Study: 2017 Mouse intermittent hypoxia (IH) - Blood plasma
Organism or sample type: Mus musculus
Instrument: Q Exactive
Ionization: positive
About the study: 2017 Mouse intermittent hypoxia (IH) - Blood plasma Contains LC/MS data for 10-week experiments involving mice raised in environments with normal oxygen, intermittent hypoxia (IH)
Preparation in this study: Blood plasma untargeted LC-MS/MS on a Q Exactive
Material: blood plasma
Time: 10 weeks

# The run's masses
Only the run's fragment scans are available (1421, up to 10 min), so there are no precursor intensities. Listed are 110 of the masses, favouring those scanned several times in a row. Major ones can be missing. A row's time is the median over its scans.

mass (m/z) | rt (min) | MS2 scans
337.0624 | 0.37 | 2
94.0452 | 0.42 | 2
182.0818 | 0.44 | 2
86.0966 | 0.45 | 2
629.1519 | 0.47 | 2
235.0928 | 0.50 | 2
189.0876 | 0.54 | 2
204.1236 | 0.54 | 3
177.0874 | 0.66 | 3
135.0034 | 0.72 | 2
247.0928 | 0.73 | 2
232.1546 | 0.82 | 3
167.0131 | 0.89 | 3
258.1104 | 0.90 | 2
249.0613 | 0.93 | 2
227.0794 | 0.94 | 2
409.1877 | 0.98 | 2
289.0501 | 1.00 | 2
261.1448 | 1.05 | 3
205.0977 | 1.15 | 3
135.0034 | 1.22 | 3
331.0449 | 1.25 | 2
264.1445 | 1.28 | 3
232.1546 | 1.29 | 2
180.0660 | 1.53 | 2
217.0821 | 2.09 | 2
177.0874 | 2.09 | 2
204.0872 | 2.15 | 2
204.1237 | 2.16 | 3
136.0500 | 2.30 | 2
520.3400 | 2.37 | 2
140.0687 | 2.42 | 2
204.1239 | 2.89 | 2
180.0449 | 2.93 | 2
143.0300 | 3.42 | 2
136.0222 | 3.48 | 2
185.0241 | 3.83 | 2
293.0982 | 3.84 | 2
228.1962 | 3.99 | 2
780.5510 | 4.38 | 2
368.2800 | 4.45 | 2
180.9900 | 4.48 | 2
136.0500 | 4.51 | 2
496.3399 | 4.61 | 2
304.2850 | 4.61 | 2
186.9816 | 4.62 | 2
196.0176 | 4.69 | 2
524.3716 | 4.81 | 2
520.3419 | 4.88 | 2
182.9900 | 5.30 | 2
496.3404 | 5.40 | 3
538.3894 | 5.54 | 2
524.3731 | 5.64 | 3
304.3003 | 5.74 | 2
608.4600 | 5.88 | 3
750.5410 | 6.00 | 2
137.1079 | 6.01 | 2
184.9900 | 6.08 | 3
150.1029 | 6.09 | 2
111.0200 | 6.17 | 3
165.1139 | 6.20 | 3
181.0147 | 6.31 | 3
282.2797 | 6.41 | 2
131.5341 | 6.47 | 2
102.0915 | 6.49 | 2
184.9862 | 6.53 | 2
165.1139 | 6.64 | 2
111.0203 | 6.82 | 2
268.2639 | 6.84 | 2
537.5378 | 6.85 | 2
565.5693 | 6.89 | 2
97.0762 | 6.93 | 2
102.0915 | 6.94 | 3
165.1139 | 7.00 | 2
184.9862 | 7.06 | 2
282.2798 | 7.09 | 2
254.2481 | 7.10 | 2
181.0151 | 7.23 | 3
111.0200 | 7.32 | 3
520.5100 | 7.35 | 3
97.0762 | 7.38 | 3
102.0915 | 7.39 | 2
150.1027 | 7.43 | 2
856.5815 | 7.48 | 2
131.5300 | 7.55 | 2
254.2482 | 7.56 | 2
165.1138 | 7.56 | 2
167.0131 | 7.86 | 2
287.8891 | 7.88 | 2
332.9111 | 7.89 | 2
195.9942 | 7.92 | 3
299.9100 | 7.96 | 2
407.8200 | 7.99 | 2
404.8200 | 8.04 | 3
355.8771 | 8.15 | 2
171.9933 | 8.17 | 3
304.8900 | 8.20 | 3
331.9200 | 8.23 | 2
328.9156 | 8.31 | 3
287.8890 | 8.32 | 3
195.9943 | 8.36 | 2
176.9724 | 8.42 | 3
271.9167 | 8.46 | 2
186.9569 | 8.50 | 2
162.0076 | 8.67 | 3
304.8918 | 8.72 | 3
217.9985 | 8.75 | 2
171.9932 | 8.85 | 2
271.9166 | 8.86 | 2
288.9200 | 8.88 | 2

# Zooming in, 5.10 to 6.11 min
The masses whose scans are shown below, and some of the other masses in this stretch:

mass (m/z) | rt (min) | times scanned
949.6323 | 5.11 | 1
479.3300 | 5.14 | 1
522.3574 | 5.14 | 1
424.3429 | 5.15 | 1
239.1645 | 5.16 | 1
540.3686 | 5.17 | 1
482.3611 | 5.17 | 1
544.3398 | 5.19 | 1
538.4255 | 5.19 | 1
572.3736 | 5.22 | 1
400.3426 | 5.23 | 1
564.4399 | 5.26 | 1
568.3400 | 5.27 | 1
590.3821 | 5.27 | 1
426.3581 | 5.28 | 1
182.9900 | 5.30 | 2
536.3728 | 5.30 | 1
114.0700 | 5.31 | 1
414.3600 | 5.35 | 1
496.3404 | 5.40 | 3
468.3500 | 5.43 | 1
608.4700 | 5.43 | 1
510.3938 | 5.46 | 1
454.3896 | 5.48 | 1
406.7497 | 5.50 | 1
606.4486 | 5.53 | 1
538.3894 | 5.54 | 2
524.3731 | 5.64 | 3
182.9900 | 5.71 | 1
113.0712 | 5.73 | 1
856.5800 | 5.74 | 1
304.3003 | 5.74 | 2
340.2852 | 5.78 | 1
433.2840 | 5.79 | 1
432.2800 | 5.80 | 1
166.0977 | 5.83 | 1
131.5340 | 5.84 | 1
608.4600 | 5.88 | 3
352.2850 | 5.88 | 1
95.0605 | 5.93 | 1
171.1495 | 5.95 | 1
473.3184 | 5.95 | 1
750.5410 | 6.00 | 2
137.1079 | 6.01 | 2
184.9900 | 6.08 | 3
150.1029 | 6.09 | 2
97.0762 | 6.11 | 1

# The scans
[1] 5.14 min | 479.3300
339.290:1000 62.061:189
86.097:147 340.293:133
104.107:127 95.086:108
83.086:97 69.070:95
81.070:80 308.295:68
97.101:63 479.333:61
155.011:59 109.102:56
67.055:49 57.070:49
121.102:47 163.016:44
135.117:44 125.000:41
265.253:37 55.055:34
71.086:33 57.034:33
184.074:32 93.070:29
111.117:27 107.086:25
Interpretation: Fragments with one fitting formula: 109.102 C8H13+, 104.107 C5H14NO+, 97.101 C7H13+, 95.086 C7H11+, 86.097 C5H12N+, 83.086 C6H11+, 81.070 C6H9+, 69.070 C5H9+, 62.061 C2H8NO+.

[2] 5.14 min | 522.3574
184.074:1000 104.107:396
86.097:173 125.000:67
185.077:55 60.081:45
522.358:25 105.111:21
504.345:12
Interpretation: Lipid: LPC 18:1 (C26H52NO7P, [M+H]+).
Annotated peaks:
60.081 C3H10N+
86.097 C5H12N+
104.107 C5H14NO+
125.000 C2H6O4P+
184.074 C5H15NO4P+
522.358 C26H53NO7P+ (precursor)

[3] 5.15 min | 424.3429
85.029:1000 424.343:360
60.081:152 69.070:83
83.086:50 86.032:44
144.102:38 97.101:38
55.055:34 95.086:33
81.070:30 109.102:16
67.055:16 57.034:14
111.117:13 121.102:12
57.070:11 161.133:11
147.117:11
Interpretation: The ion is C25H46NO4+. (p = 1.00).
Annotated peaks:
60.081 C3H10N+
69.070 C5H9+
83.086 C6H11+
85.029 C4H5O2+
424.343 C25H46NO4+ (precursor)

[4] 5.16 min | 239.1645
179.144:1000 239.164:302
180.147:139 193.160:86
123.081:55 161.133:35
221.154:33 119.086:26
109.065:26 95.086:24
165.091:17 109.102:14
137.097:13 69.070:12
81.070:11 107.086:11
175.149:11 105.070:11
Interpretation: The ion is C14H23O3+. (p = 1.00).
Annotated peaks:
123.081 C8H11O+
179.144 C12H19O+ (loss of C2H4O2)
193.160 C13H21O+ (loss of CH2O2)
239.164 C14H23O3+ (precursor)

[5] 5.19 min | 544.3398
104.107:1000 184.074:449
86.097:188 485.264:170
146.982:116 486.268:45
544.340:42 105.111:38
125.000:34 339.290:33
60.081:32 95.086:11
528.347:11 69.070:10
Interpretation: Elutes with scan 2, and together they fit one molecule, C26H52NO7P, as [M+H]+ there and [M+Na]+ here. C26H52NO7P, [M+Na]+: LPC 18:1 or an isomer (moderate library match).
Annotated peaks:
86.097 C5H12N+
95.086 C7H11+
104.107 C5H14NO+
146.982 C2H5NaO4P+
485.264 C23H43NaO7P+ (loss of C3H9N)
544.340 C26H52NNaO7P+ (precursor)

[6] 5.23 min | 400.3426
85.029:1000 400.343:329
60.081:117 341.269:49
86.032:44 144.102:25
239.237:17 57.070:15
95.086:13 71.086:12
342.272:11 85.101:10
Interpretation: The ion is C23H46NO4+. (p = 1.00).
Annotated peaks:
60.081 C3H10N+
85.029 C4H5O2+
341.269 C20H37O4+ (loss of C3H9N)
400.343 C23H46NO4+ (precursor)

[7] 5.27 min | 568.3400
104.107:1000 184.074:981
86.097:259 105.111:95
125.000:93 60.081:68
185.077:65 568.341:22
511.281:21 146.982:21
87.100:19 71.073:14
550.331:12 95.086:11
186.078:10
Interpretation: A weak lead: LPC 22:6, C30H50NO7P, [M+H]+. (p = 0.56).
Annotated peaks:
60.081 C3H10N+
86.097 C5H12N+
104.107 C5H14NO+
125.000 C2H6O4P+
184.074 C5H15NO4P+
568.341 C30H51NO7P+ (precursor)

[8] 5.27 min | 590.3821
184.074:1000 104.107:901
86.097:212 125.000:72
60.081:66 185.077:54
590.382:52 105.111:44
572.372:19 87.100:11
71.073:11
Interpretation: The ion is C30H57NO8P+. (p = 1.00).
Annotated peaks:
60.081 C3H10N+
86.097 C5H12N+
104.107 C5H14NO+
125.000 C2H6O4P+
184.074 C5H15NO4P+
590.382 C30H57NO8P+ (precursor)

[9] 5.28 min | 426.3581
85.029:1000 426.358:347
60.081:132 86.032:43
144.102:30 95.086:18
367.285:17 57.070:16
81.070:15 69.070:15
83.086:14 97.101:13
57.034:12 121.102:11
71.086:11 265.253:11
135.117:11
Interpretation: The ion is C25H48NO4+. (p = 1.00).
Annotated peaks:
60.081 C3H10N+
85.029 C4H5O2+
426.358 C25H48NO4+ (precursor)

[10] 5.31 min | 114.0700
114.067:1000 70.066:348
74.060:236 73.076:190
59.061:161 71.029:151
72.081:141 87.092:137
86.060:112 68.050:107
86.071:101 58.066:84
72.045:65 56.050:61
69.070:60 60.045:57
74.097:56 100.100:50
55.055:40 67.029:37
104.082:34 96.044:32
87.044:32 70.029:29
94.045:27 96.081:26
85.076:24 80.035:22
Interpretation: Fragments with one fitting formula: 55.055 C4H7+.

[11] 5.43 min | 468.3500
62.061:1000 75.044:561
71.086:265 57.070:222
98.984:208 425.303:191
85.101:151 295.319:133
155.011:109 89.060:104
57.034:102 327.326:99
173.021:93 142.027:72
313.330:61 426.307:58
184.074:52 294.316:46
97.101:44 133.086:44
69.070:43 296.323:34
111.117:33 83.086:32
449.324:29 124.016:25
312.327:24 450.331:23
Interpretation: Fragments with one fitting formula: 89.060 C4H9O2+, 85.101 C6H13+, 75.044 C3H7O2+, 71.086 C5H11+, 62.061 C2H8NO+, 57.070 C4H9+, 57.034 C3H5O+. Candidate ion formulas, none certain: C27H50NO3S+ 0.14; C30H46NO3+ 0.09.

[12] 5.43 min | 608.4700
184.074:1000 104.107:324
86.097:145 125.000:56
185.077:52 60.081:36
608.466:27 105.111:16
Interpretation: C32H66NO7P, seen as [M+H]+: LPC 24:0. Branching and the place of the chain on the backbone are not determined.
Annotated peaks:
60.081 C3H10N+
86.097 C5H12N+
104.107 C5H14NO+
125.000 C2H6O4P+
184.074 C5H15NO4P+
608.466 C32H67NO7P+ (precursor)

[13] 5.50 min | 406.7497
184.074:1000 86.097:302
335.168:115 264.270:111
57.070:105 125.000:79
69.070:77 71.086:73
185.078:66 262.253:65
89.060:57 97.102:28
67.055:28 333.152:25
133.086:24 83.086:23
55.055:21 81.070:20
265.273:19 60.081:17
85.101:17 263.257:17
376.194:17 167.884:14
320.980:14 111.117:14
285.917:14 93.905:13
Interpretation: Fragments with one fitting formula: 89.060 C4H9O2+, 86.097 C5H12N+, 71.086 C5H11+, 69.070 C5H9+, 57.070 C4H9+.

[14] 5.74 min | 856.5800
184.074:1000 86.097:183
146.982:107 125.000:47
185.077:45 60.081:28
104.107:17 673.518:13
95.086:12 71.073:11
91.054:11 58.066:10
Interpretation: Lipid PC 42:9 (C50H82NO8P, [M+H]+); chains and positions are not fixed. (p = 0.98).
Annotated peaks:
86.097 C5H12N+
125.000 C2H6O4P+
184.074 C5H15NO4P+

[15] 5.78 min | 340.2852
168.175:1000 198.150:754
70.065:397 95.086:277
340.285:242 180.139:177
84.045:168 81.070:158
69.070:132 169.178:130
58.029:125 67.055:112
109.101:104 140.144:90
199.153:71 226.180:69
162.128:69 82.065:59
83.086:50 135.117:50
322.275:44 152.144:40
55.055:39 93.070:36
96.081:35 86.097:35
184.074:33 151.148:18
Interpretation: The ion is C20H38NO3+. (p = 0.99).
Annotated peaks:
58.029 C2H4NO+
67.055 C5H7+
69.070 C5H9+
70.065 C4H8N+
81.070 C6H9+
82.065 C5H8N+
83.086 C6H11+
84.045 C4H6NO+
95.086 C7H11+
109.101 C8H13+
135.117 C10H15+
140.144 C9H18N+
152.144 C10H18N+
162.128 C11H16N+
168.175 C11H22N+
180.139 C11H18NO+
198.150 C11H20NO2+
226.180 C13H24NO2+
322.275 C20H36NO2+ (loss of H2O)
340.285 C20H38NO3+ (precursor)

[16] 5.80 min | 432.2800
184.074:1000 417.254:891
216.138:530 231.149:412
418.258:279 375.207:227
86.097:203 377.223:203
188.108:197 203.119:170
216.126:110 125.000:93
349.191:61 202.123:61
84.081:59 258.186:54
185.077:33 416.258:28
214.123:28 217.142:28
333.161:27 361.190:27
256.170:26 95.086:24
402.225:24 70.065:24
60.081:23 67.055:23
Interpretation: Fragments with one fitting formula: 86.097 C5H12N+, 84.081 C5H10N+.

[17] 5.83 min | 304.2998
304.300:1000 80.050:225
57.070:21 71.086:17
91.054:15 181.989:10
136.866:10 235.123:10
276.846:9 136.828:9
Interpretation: Cetylpyridinium, CCCCCCCCCCCCCCCC[n+]1ccccc1 or a close isomer (C21H38N, [M]+). (p = 0.96). Class: Pyridines and derivatives.
Annotated peaks:
57.070 C4H9+
71.086 C5H11+
80.050 C5H6N+
91.054 C7H7+
304.300 C21H38N+ (precursor)

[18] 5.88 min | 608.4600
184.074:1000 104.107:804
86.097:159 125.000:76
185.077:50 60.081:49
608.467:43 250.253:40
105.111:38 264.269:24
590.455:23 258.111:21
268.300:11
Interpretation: Fragments with one fitting formula: 104.107 C5H14NO+, 86.097 C5H12N+.

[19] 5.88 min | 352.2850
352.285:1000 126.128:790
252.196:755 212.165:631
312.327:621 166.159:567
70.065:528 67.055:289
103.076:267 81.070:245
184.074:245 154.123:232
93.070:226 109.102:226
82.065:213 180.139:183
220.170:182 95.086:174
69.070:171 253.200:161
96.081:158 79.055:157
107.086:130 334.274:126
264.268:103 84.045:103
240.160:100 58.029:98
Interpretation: Formula C21H37NO3 ([M+H]+), rings plus double bonds: 4. No structure assigned.
Annotated peaks:
58.029 C2H4NO+
67.055 C5H7+
69.070 C5H9+
70.065 C4H8N+
79.055 C6H7+
81.070 C6H9+
82.065 C5H8N+
84.045 C4H6NO+
93.070 C7H9+
95.086 C7H11+
96.081 C6H10N+
103.076 C5H11O2+
107.086 C8H11+
109.102 C8H13+
126.128 C8H16N+
154.123 C9H16NO+
166.159 C11H20N+
180.139 C11H18NO+
212.165 C12H22NO2+
220.170 C14H22NO+
240.160 C13H22NO3+
252.196 C15H26NO2+
264.268 C18H34N+ (loss of C3H4O3)
334.274 C21H36NO2+ (loss of H2O)
352.285 C21H38NO3+ (precursor)

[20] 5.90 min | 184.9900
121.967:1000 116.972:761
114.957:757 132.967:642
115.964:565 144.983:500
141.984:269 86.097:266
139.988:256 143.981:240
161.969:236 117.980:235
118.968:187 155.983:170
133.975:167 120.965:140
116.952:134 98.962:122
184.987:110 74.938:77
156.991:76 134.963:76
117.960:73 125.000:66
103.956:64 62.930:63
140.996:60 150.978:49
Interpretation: Reads as inorganic or metal-containing ion. (p = 0.80)

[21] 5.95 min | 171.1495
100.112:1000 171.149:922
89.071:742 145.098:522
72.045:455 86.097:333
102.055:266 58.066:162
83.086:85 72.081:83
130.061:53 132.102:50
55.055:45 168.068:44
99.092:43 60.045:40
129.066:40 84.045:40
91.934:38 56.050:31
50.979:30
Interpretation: C9H19N2O+; most likely C9H18N2O as [M+H]+. No structure assigned. (p = 0.98).
Annotated peaks:
55.055 C4H7+
58.066 C3H8N+
60.045 C2H6NO+
72.045 C3H6NO+ (loss of C6H13N)
72.081 C4H10N+ (loss of C5H9NO)
83.086 C6H11+ (loss of C3H8N2O)
86.097 C5H12N+ (loss of C4H7NO)
89.071 C3H9N2O+ (loss of C6H10)
99.092 C5H11N2+ (loss of C4H8O)
100.112 C6H14N+ (loss of C3H5NO)
171.149 C9H19N2O+ (precursor)

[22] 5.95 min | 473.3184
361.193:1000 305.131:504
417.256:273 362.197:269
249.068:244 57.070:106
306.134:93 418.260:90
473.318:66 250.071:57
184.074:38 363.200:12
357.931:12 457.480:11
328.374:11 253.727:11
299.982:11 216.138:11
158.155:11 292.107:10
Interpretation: C29H46O3P+; most likely C29H45O3P as [M+H]+. No structure assigned. (p = 0.94). Class: Benzene and substituted derivatives.
Structure candidates for C29H45O3P [M+H]+, most likely first:
CC(C)(C)c1ccc(OP(C)(=O)Oc2ccc(C(C)(C)C)cc2C(C)(C)C)c(C(C)(C)C)c1 25%
bis(2,4-ditert-butylphenyl) methyl phosphite, COP(Oc1ccc(C(C)(C)C)cc1C(C)(C)C)Oc1ccc(C(C)(C)C)cc1C(C)(C)C 14%
Cc1cc(C(C)(C)C)c(OP(O)Oc2ccc(C(C)(C)C)cc2C(C)(C)C)c(C(C)(C)C)c1 11%
not listed 50%
Annotated peaks:
57.070 C4H9+
249.068 C13H14O3P+
305.131 C17H22O3P+
361.193 C21H30O3P+
417.256 C25H38O3P+ (loss of C4H8)
473.318 C29H46O3P+ (precursor)

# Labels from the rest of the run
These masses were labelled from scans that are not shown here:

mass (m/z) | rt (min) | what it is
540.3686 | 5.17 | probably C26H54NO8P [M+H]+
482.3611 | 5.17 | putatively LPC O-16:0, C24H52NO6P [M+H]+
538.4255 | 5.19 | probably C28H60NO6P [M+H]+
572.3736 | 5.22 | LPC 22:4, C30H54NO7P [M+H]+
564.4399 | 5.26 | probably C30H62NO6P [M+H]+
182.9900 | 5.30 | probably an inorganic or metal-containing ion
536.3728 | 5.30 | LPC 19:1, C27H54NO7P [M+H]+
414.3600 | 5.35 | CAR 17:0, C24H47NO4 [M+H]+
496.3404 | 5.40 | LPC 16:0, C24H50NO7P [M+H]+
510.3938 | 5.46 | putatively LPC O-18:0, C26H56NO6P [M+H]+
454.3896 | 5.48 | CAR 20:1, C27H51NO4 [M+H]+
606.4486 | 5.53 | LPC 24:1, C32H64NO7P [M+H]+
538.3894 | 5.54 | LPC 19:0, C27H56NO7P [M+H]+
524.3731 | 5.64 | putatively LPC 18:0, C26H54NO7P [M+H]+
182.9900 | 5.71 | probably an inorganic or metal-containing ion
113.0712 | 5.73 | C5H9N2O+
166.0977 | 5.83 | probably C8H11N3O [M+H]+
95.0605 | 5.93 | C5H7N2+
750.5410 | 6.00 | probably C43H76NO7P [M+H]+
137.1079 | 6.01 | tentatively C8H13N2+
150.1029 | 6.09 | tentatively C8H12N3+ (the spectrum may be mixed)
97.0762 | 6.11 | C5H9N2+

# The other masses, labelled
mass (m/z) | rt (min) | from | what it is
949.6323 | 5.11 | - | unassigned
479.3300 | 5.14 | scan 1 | unassigned
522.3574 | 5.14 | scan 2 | LPC 18:1, C26H52NO7P [M+H]+
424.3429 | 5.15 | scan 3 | C25H46NO4+
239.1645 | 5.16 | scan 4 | C14H23O3+
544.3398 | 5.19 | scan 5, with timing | probably [M+Na]+ of the molecule that gives 522.3574 (LPC 18:1)
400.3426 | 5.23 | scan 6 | C23H46NO4+
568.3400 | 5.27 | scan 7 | tentatively LPC 22:6, C30H50NO7P [M+H]+
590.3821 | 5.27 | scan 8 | C30H57NO8P+
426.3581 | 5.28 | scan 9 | C25H48NO4+
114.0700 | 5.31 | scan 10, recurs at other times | unassigned (perhaps background, or a peak's tail)
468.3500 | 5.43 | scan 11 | unassigned
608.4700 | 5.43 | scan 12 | putatively LPC 24:0, C32H66NO7P [M+H]+
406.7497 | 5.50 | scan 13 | unassigned
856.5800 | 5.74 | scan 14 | PC 42:9, C50H82NO8P [M+H]+
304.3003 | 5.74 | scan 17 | Cetylpyridinium or an isomer, C21H38N [M]+, usually a lab contaminant
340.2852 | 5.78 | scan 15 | C20H38NO3+
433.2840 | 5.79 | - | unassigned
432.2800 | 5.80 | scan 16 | unassigned
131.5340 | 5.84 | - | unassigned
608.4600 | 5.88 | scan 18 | unassigned
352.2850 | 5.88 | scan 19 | probably C21H37NO3 [M+H]+
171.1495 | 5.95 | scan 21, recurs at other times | probably C9H18N2O [M+H]+ (perhaps background, or a peak's tail)
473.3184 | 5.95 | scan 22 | probably C29H45O3P [M+H]+
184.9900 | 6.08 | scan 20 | probably an inorganic or metal-containing ion

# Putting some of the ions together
- At 5.14 min, 2 masses probably come from one molecule, LPC 18:1 (C26H52NO7P): 522.3574 [M+H]+ and 544.3398 [M+Na]+.